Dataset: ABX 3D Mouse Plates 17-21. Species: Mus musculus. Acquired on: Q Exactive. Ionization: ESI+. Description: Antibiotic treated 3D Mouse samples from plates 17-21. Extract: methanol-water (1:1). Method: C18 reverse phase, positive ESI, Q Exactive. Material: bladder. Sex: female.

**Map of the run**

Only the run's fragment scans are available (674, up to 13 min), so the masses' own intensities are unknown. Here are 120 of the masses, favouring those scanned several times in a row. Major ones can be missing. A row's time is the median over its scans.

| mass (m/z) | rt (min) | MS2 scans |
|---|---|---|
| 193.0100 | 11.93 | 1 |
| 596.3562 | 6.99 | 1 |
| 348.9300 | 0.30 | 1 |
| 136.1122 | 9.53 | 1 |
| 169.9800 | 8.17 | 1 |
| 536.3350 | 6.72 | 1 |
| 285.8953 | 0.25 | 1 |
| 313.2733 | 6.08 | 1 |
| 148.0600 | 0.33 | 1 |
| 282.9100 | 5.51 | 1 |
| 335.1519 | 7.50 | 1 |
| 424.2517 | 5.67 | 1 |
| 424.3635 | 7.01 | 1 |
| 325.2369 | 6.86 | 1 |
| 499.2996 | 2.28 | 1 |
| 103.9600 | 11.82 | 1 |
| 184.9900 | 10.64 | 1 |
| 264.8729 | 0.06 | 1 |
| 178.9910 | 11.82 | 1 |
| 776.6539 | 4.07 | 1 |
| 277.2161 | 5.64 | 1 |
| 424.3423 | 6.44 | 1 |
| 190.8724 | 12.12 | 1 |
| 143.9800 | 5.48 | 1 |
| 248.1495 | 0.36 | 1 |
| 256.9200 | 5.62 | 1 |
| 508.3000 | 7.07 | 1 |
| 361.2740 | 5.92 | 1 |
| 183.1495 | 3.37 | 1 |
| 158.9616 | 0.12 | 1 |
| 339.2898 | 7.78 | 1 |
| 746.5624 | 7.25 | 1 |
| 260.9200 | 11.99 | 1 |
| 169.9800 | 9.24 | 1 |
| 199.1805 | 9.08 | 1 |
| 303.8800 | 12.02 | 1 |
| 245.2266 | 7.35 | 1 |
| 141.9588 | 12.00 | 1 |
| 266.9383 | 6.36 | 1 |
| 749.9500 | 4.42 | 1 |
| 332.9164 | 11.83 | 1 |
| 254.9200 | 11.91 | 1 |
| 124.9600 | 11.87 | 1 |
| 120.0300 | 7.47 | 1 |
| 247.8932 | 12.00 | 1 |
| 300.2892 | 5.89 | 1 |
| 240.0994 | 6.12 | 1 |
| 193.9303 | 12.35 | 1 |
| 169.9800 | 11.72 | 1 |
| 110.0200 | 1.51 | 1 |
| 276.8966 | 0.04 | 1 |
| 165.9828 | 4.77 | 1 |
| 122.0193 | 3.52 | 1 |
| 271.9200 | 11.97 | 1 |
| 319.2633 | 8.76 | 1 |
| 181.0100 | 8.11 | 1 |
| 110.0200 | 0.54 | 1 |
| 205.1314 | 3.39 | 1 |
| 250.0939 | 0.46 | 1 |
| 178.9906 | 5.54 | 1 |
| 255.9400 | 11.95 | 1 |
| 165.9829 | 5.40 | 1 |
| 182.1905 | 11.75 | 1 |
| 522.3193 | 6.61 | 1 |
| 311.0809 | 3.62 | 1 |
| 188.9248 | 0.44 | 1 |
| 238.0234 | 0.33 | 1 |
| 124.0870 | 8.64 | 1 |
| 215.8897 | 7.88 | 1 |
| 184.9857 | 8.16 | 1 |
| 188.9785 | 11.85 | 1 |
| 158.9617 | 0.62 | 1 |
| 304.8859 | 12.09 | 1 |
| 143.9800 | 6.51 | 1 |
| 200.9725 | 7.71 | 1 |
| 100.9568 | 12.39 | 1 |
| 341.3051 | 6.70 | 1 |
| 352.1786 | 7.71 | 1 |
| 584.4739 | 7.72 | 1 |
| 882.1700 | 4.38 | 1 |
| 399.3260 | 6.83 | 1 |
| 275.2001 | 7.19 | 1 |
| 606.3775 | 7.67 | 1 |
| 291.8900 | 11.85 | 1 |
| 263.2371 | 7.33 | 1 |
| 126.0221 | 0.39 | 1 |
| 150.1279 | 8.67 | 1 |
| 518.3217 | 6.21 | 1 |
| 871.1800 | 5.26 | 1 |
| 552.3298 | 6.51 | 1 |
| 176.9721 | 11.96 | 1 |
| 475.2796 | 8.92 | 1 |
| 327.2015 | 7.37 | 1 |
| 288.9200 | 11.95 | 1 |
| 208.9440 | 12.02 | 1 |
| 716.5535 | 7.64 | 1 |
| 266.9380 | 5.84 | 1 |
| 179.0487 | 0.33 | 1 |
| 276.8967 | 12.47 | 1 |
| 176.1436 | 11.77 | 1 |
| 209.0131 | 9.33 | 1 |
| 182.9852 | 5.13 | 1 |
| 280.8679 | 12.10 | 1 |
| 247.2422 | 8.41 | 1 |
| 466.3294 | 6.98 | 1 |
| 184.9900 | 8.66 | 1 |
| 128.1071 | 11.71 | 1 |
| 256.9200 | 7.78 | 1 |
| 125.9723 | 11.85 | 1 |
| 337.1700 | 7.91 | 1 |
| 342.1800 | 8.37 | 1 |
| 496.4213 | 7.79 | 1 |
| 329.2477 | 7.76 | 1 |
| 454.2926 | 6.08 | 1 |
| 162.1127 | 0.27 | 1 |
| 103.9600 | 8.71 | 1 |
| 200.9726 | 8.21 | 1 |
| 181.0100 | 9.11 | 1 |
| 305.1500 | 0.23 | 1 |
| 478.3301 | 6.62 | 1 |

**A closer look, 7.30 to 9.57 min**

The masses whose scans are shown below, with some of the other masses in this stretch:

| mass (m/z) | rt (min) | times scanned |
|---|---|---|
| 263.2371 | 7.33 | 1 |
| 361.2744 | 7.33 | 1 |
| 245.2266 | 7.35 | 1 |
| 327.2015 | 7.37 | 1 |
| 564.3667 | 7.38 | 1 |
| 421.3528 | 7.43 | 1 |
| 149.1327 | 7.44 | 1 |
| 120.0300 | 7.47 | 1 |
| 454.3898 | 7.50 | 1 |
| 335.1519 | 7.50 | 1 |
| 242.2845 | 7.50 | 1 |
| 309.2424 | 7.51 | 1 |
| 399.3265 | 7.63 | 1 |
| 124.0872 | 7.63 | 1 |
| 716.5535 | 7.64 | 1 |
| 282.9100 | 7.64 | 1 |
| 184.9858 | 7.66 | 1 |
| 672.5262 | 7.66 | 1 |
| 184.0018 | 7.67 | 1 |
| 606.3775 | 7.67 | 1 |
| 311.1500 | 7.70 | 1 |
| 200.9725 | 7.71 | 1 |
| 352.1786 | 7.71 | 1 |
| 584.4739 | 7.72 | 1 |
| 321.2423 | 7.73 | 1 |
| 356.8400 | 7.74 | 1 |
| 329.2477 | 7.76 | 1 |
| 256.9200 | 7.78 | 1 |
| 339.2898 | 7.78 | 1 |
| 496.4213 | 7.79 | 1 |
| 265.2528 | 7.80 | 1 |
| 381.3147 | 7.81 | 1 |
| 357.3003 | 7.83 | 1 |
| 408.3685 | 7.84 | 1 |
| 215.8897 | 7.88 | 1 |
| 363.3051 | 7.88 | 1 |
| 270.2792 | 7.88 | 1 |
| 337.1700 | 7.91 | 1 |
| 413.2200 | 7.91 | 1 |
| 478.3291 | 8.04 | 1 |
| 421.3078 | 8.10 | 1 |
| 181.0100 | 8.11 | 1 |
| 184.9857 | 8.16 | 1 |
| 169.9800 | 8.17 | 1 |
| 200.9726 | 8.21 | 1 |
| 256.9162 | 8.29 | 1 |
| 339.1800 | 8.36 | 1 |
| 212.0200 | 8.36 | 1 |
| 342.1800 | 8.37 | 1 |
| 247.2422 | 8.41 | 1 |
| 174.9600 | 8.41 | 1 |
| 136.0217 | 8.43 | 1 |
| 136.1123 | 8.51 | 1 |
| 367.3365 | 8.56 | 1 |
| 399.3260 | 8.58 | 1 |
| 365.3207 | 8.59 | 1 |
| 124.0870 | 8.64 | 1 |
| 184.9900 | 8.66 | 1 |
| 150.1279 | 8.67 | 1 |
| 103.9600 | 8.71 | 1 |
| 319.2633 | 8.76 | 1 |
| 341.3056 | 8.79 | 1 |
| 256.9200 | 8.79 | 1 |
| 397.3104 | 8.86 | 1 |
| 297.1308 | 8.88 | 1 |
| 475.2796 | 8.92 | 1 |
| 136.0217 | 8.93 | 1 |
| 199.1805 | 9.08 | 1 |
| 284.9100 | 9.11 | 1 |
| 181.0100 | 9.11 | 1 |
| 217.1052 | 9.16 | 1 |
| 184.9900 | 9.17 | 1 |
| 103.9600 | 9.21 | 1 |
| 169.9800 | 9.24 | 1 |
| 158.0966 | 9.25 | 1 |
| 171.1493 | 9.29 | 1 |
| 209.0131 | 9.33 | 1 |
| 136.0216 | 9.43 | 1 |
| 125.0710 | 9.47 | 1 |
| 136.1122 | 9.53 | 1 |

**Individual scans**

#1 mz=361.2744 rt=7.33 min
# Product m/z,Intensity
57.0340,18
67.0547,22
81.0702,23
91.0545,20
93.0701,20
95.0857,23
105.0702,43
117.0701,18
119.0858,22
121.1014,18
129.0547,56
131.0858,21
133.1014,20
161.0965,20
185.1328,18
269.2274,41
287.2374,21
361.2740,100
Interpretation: Likely the lipid MG 20:4 (C23H38O4, [M+H-H2O]+).
Annotated peaks: 57.0340 C3H5O+ | 67.0547 C5H7+ | 81.0702 C6H9+ | 91.0545 C7H7+ | 93.0701 C7H9+ | 95.0857 C7H11+ | 105.0702 C8H9+ | 117.0701 C9H9+ | 119.0858 C9H11+ | 121.1014 C9H13+ | 129.0547 C6H9O3+ | 131.0858 C10H11+ | 133.1014 C10H13+ | 161.0965 C11H13O+ | 185.1328 C14H17+ | 269.2274 C20H29+ (loss of C3H8O3) | 287.2374 C20H31O+ (loss of C3H6O2) | 361.2740 precursor

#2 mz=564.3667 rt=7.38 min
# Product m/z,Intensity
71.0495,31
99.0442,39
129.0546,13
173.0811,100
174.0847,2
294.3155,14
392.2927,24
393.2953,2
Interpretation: Ion formula probably C28H55NO8P+.
Annotated peaks: 71.0495 C4H7O+ | 99.0442 C5H7O2+ | 129.0546 C6H9O3+ | 173.0811 C8H13O4+ | 294.3155 C20H40N+ | 392.2927 C20H43NO4P+

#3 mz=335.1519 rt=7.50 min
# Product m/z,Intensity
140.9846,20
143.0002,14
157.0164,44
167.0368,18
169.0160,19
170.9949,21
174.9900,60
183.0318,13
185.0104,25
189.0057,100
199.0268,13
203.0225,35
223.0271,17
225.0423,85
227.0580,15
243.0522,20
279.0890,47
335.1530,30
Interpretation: Likely nickel adduct ion: NiC16H27N3O+.

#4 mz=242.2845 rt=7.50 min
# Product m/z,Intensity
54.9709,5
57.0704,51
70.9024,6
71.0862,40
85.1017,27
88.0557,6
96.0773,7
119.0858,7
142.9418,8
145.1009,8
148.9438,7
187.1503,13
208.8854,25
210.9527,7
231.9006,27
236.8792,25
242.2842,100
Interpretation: Ion formula C16H36N+; adduct and structure open.

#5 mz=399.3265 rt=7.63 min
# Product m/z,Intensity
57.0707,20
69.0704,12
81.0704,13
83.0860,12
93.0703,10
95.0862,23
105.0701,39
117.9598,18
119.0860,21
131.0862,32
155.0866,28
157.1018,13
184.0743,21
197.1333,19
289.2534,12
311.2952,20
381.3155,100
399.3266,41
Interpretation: Ion formula C27H43O2+; adduct and structure open.
Annotated peaks: 57.0707 C4H9+ | 69.0704 C5H9+ | 81.0704 C6H9+ | 83.0860 C6H11+ | 93.0703 C7H9+ | 95.0862 C7H11+ | 105.0701 C8H9+ | 119.0860 C9H11+ | 131.0862 C10H11+ | 155.0866 C12H11+ | 157.1018 C12H13+ | 197.1333 C15H17+ | 289.2534 C20H33O+ | 311.2952 C20H39O2+ (loss of C7H4) | 381.3155 C27H41O+ (loss of H2O) | 399.3266 precursor

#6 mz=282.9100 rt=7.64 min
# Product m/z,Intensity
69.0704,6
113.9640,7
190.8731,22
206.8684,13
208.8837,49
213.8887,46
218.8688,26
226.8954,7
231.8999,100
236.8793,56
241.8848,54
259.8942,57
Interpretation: Likely inorganic or metal-containing ion.

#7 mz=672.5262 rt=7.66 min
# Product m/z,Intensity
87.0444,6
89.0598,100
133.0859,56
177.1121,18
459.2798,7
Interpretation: Ion C34H74NO11+, likely [M+NH4]+ of C34H70O11; structure open. Class: Organooxygen compounds.
Annotated peaks: 87.0444 C4H7O2+ | 89.0598 C4H9O2+ | 133.0859 C6H13O3+ | 177.1121 C8H17O4+ | 459.2798 C20H43O11+
Structure candidates for C34H70O11 [M+NH4]+, most likely first: CCCCCCCCCCCCCCOCCOCCOCCOCCOCCOCCOCCOCCOCCOCCO 0.28 | CCCCCCCCCCCCC(C)OCCOCCOCCOCCOCCOCCOCCOCCOCCOCCO (in silico) 0.05 | not listed 0.67

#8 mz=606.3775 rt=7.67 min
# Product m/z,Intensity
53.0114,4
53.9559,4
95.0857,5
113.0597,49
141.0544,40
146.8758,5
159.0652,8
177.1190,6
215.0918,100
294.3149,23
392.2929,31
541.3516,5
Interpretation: Tentative formulas, best first: C30H57NO9P+, score 0.76. If right, neutral C30H56NO9P, [M+H]+. Under C30H57NO9P+: assigned ions: 541.3516 C26H54O9P+, 392.2929 C20H43NO4P+, 294.3149 C20H40N+, 215.0918 C10H15O5+, 159.0652 C7H11O4+, 141.0544 C7H9O3+, 113.0597 C6H9O2+, 95.0857 C7H11+. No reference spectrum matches.

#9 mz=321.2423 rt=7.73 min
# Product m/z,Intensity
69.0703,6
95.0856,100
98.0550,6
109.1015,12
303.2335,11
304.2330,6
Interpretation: Ion formula C20H33O3+; adduct and structure open.
Annotated peaks: 69.0703 C5H9+ | 95.0856 C7H11+ | 109.1015 C8H13+

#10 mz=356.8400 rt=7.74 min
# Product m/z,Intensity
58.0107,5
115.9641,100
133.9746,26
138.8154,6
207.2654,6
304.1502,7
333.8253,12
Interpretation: Likely inorganic or metal-containing ion.

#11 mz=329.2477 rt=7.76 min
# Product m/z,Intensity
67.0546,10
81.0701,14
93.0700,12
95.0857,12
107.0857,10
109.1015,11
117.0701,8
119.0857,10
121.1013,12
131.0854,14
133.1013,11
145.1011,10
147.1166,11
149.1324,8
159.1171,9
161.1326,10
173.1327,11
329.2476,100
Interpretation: Ion formula C22H33O2+; adduct and structure open.
Annotated peaks: 67.0546 C5H7+ | 81.0701 C6H9+ | 93.0700 C7H9+ | 95.0857 C7H11+ | 107.0857 C8H11+ | 109.1015 C8H13+ | 117.0701 C9H9+ | 119.0857 C9H11+ | 121.1013 C9H13+ | 131.0854 C10H11+ | 133.1013 C10H13+ | 145.1011 C11H13+ | 147.1166 C11H15+ | 149.1324 C11H17+ | 159.1171 C12H15+ | 161.1326 C12H17+ | 173.1327 C13H17+ | 329.2476 precursor

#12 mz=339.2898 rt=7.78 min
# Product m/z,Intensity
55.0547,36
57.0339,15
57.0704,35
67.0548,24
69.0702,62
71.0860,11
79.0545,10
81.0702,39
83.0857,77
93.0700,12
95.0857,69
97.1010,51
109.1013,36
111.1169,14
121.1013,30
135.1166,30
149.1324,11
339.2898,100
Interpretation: Ion formula C21H39O3+; adduct and structure open. Class: Glycerolipids.
Annotated peaks: 55.0547 C4H7+ | 57.0339 C3H5O+ | 57.0704 C4H9+ | 67.0548 C5H7+ | 69.0702 C5H9+ | 71.0860 C5H11+ | 79.0545 C6H7+ | 81.0702 C6H9+ | 83.0857 C6H11+ | 93.0700 C7H9+ | 95.0857 C7H11+ | 97.1010 C7H13+ | 109.1013 C8H13+ | 111.1169 C8H15+ | 121.1013 C9H13+ | 135.1166 C10H15+ | 149.1324 C11H17+ | 339.2898 precursor

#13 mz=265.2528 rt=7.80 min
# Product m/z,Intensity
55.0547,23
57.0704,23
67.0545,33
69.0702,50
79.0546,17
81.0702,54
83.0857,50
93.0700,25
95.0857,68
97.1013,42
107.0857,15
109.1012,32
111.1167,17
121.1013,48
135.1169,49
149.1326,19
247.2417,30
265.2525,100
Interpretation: Ion formula C18H33O+; adduct and structure open.
Annotated peaks: 55.0547 C4H7+ | 57.0704 C4H9+ | 67.0545 C5H7+ | 69.0702 C5H9+ | 79.0546 C6H7+ | 81.0702 C6H9+ | 83.0857 C6H11+ | 93.0700 C7H9+ | 95.0857 C7H11+ | 97.1013 C7H13+ | 107.0857 C8H11+ | 109.1012 C8H13+ | 111.1167 C8H15+ | 121.1013 C9H13+ | 135.1169 C10H15+ | 149.1326 C11H17+ | 247.2417 C18H31+ (loss of H2O) | 265.2525 precursor

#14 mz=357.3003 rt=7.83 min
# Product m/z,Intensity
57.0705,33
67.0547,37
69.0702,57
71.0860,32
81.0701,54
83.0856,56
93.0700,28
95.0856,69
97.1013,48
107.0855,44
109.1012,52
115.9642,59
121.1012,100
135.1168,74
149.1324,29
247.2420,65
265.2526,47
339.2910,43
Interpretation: A weak lead: MG 18:1, C21H40O4, [M+H]+.
Annotated peaks: 57.0705 C4H9+ | 67.0547 C5H7+ | 69.0702 C5H9+ | 71.0860 C5H11+ | 81.0701 C6H9+ | 83.0856 C6H11+ | 93.0700 C7H9+ | 95.0856 C7H11+ | 97.1013 C7H13+ | 107.0855 C8H11+ | 109.1012 C8H13+ | 121.1012 C9H13+ | 135.1168 C10H15+ | 149.1324 C11H17+ | 247.2420 C18H31+ | 265.2526 C18H33O+ (loss of C3H8O3)

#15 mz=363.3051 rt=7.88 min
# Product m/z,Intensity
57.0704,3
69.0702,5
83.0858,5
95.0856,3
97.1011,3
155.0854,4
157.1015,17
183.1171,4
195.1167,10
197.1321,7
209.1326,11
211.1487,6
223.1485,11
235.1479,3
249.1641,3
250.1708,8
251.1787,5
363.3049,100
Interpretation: Ion formula C27H39+; adduct and structure open.
Annotated peaks: 57.0704 C4H9+ | 69.0702 C5H9+ | 83.0858 C6H11+ | 95.0856 C7H11+ | 97.1011 C7H13+ | 155.0854 C12H11+ | 157.1015 C12H13+ | 183.1171 C14H15+ | 195.1167 C15H15+ | 197.1321 C15H17+ | 209.1326 C16H17+ | 211.1487 C16H19+ | 223.1485 C17H19+ | 235.1479 C18H19+ | 249.1641 C19H21+ | 251.1787 C19H23+ | 363.3049 precursor

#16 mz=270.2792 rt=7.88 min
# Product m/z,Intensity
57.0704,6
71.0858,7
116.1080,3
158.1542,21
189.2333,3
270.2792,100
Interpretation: Ion C17H36NO+, likely [M+H]+ of C17H35NO; structure open.
Annotated peaks: 57.0704 C4H9+ | 71.0858 C5H11+ | 116.1080 C6H14NO+ | 158.1542 C9H20NO+ | 270.2792 precursor
Structure candidates for C17H35NO [M+H]+, most likely first: N,N-bis(2-ethylhexyl)formamide, CCCCC(CC)CN(C=O)CC(CC)CCCC 0.28 | N,N-dioctylformamide, CCCCCCCCN(C=O)CCCCCCCC 0.06 | N-octylnonanamide, CCCCCCCCNC(=O)CCCCCCCC 0.04 | not listed 0.62

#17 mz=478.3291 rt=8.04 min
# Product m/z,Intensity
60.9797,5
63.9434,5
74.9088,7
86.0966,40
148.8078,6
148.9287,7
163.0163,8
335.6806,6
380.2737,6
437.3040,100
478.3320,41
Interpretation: A weak lead: LPC 16:0, C24H50NO7P, [M+H-H2O]+.
Annotated peaks: 86.0966 C5H12N+ | 163.0163 C5H8O4P+ | 437.3040 C22H46O6P+ (loss of C2H3N) | 478.3320 precursor

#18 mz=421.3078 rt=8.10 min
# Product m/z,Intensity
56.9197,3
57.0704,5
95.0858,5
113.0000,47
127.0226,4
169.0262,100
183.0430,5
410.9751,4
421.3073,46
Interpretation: Fragments with one fitting formula: 95.0858 C7H11+. Tentative formulas, best first: C22H46O5P+, score 0.31. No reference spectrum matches.

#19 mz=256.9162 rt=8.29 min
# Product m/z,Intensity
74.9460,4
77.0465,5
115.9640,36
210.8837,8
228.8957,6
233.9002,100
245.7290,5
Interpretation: Likely inorganic or metal-containing ion.

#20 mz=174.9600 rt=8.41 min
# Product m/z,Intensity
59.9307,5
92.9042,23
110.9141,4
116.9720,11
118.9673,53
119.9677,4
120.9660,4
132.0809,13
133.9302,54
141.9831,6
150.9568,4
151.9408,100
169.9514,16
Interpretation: Likely inorganic or metal-containing ion.

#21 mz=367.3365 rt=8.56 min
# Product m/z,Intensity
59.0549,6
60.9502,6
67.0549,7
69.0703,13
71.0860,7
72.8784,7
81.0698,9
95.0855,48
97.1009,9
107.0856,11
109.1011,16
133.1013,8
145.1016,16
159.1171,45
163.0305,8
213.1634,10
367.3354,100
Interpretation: Ion formula C27H43+; adduct and structure open.
Annotated peaks: 67.0549 C5H7+ | 69.0703 C5H9+ | 71.0860 C5H11+ | 81.0698 C6H9+ | 95.0855 C7H11+ | 97.1009 C7H13+ | 107.0856 C8H11+ | 109.1011 C8H13+ | 133.1013 C10H13+ | 145.1016 C11H13+ | 159.1171 C12H15+ | 213.1634 C16H21+ | 367.3354 precursor

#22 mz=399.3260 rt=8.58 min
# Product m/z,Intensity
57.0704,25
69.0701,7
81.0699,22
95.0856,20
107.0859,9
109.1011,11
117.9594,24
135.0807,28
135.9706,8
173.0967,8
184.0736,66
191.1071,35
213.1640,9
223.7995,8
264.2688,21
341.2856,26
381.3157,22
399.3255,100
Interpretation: Precursor loses H2O to 381.3157. Fragments with one fitting formula: 135.0807 C9H11O+, 109.1011 C8H13+, 107.0859 C8H11+, 95.0856 C7H11+, 81.0699 C6H9+, 69.0701 C5H9+, 57.0704 C4H9+. No formula scored well. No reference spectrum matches.

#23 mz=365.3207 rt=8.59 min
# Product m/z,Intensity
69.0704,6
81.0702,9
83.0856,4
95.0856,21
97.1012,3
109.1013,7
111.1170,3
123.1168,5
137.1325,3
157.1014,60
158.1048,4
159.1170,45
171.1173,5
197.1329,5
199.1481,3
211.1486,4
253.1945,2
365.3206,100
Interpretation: Ion formula probably C27H41+.
Annotated peaks: 69.0704 C5H9+ | 81.0702 C6H9+ | 83.0856 C6H11+ | 95.0856 C7H11+ | 97.1012 C7H13+ | 109.1013 C8H13+ | 111.1170 C8H15+ | 123.1168 C9H15+ | 137.1325 C10H17+ | 157.1014 C12H13+ | 159.1170 C12H15+ | 171.1173 C13H15+ | 197.1329 C15H17+ | 199.1481 C15H19+ | 211.1486 C16H19+ | 365.3206 precursor

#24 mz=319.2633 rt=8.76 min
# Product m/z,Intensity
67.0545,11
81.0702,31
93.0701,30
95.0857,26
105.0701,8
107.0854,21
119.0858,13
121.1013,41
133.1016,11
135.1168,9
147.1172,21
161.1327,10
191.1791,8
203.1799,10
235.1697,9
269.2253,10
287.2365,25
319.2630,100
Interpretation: A weak lead: FA 20:3;O methyl ester, C21H36O3, [M+H-H2O]+.
Annotated peaks: 67.0545 C5H7+ | 81.0702 C6H9+ | 93.0701 C7H9+ | 95.0857 C7H11+ | 105.0701 C8H9+ | 107.0854 C8H11+ | 119.0858 C9H11+ | 121.1013 C9H13+ | 133.1016 C10H13+ | 135.1168 C10H15+ | 147.1172 C11H15+ | 161.1327 C12H17+ | 191.1791 C14H23+ | 203.1799 C15H23+ | 235.1697 C15H23O2+ (loss of C6H12) | 287.2365 C20H31O+ (loss of CH4O) | 319.2630 precursor

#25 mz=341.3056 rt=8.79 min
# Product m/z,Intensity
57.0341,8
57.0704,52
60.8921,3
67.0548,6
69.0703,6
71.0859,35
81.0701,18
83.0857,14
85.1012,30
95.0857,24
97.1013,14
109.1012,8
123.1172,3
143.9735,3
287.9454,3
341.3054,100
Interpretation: Ion formula C21H41O3+; adduct and structure open. Class: Glycerolipids.
Annotated peaks: 57.0341 C3H5O+ | 57.0704 C4H9+ | 67.0548 C5H7+ | 69.0703 C5H9+ | 71.0859 C5H11+ | 81.0701 C6H9+ | 83.0857 C6H11+ | 85.1012 C6H13+ | 95.0857 C7H11+ | 97.1013 C7H13+ | 109.1012 C8H13+ | 123.1172 C9H15+ | 341.3054 precursor

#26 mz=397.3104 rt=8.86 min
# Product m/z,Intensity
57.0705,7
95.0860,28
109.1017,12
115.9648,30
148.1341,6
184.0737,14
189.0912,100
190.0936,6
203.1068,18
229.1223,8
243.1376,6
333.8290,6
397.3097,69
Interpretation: Ion formula C27H41O2+; adduct and structure open.
Annotated peaks: 57.0705 C4H9+ | 95.0860 C7H11+ | 109.1017 C8H13+ | 189.0912 C12H13O2+ | 203.1068 C13H15O2+ | 229.1223 C15H17O2+ | 243.1376 C16H19O2+ | 397.3097 precursor

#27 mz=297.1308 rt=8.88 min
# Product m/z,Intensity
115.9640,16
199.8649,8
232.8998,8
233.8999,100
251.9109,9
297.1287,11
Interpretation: Ion formula probably C13H22NaO6+. Another ion of the same compound would help confirm this. Much of the strong signal is not assigned to this ion.

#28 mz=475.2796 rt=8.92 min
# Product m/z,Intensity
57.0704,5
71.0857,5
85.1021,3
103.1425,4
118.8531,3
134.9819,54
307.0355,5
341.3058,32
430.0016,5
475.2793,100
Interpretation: [M+Na]+ of C22H45O7P; a weak lead is CCCCCCCCCCCCCCCCCC(=O)OCC(O)COP(=O)(O)OC or something close to it.
Annotated peaks: 57.0704 C4H9+ | 71.0857 C5H11+ | 85.1021 C6H13+ | 134.9819 CH5NaO4P+ | 341.3058 C21H41O3+ | 475.2793 precursor
Structure candidates for C22H45O7P [M+Na]+, most likely first: CCCCCCCCCCCCCCCCCC(=O)OCC(O)COP(=O)(O)OC 0.50 | CCCCCCCCCCCCCCCCCC(=O)OC(CO)COP(=O)(O)OC (in silico) 0.05 | not listed 0.45

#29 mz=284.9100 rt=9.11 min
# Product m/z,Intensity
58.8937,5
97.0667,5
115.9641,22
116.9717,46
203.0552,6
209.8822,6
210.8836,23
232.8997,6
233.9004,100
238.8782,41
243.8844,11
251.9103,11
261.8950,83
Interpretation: Likely inorganic or metal-containing ion.

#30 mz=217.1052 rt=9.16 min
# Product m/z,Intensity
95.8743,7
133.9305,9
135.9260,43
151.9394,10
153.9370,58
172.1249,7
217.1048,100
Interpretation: Likely inorganic or metal-containing ion.

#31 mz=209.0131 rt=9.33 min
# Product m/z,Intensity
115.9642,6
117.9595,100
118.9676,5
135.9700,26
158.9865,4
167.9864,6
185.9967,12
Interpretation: Likely inorganic or metal-containing ion.

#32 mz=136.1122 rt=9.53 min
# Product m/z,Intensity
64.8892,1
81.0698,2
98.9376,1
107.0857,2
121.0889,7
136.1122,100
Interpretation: Ion formula C9H14N+; adduct and structure open.
Annotated peaks: 81.0698 C6H9+ (loss of C3H5N) | 107.0857 C8H11+ (loss of CH3N) | 121.0889 C8H11N+• | 136.1122 precursor

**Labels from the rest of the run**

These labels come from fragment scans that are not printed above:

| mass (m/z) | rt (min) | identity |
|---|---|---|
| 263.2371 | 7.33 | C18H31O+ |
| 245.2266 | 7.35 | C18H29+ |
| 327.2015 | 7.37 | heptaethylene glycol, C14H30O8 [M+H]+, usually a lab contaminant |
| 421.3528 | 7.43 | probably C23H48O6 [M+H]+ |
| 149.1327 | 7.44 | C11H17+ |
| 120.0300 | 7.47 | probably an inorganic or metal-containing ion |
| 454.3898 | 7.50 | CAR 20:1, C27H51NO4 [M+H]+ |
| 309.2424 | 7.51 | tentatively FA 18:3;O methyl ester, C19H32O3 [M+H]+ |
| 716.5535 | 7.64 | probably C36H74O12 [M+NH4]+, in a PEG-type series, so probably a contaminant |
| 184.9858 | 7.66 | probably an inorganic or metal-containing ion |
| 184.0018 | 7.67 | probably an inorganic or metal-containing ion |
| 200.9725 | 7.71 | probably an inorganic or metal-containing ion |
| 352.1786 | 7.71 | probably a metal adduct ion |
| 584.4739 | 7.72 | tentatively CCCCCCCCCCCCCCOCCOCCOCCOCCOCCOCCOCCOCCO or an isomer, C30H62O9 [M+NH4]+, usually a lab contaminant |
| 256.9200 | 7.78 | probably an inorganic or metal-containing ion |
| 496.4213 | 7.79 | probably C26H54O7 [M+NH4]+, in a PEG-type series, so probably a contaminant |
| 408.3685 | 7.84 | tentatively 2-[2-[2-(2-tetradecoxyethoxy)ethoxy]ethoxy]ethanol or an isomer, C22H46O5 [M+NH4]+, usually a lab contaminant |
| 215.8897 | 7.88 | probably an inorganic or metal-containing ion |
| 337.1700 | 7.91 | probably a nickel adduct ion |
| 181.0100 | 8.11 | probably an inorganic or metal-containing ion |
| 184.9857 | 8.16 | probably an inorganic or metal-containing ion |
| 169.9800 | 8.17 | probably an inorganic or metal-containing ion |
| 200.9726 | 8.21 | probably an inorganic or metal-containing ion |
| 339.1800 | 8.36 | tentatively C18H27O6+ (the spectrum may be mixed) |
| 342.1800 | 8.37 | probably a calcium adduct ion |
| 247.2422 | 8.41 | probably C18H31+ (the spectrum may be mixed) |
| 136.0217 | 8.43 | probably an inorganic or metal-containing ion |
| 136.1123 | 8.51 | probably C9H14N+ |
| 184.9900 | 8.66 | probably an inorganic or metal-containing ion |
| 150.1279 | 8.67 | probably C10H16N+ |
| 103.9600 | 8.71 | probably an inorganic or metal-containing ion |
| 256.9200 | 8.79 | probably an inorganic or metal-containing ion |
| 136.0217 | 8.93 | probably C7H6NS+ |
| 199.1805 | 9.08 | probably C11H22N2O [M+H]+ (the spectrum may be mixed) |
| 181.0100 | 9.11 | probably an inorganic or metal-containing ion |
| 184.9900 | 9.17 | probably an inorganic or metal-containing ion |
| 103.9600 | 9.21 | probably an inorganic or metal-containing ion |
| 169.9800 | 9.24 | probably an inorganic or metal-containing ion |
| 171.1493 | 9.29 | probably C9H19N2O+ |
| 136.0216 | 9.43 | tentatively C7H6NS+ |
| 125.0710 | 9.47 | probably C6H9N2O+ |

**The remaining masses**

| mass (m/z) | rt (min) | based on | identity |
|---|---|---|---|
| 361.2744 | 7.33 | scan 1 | likely MG 20:4, C23H38O4 [M+H-H2O]+ |
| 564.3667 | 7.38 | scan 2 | tentatively C28H55NO8P+ |
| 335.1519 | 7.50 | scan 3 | probably a nickel adduct ion |
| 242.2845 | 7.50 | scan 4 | probably C16H36N+ |
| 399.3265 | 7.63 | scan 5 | C27H43O2+ |
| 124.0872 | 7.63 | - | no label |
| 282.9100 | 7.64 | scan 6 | probably an inorganic or metal-containing ion |
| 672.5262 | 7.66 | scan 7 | probably C34H70O11 [M+NH4]+, in a PEG-type series, so probably a contaminant |
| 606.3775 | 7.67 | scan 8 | no label |
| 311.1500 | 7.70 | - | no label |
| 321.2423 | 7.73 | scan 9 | C20H33O3+ |
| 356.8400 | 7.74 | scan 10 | probably an inorganic or metal-containing ion |
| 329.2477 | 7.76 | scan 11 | C22H33O2+ |
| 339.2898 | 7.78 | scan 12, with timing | probably [M+H-H2O]+ of the molecule that gives 357.3003 (tentatively MG 18:1) |
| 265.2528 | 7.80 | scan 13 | C18H33O+ |
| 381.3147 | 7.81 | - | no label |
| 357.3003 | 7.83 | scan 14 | tentatively MG 18:1, C21H40O4 [M+H]+ |
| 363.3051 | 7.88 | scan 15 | C27H39+ |
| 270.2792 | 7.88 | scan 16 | probably C17H35NO [M+H]+ |
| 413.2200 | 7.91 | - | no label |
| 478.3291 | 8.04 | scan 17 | tentatively LPC 16:0, C24H50NO7P [M+H-H2O]+ |
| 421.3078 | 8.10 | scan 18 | no label |
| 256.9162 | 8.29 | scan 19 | probably an inorganic or metal-containing ion |
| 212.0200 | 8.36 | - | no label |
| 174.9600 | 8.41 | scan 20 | probably an inorganic or metal-containing ion |
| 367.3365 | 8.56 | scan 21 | C27H43+ |
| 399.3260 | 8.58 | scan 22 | no label |
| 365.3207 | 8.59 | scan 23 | tentatively C27H41+ |
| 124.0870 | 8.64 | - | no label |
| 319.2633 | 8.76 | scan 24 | tentatively FA 20:3;O methyl ester, C21H36O3 [M+H-H2O]+ |
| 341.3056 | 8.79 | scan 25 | C21H41O3+ |
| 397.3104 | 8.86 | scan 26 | C27H41O2+ |
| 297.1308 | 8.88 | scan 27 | tentatively C13H22NaO6+ (the spectrum may be mixed) |
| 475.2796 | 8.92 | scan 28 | tentatively CCCCCCCCCCCCCCCCCC(=O)OCC(O)COP(=O)(O)OC or an isomer, C22H45O7P [M+Na]+ |
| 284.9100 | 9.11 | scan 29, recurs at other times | probably an inorganic or metal-containing ion (perhaps background, or a peak's tail) |
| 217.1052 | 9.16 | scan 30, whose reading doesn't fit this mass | no label |
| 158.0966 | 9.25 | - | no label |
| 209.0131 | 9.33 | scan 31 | probably an inorganic or metal-containing ion |
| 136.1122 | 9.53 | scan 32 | C9H14N+ |

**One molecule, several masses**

- At 7.83 min, 2 masses probably come from one molecule, tentatively MG 18:1 (C21H40O4): 357.3003 [M+H]+ and 339.2898 [M+H-H2O]+.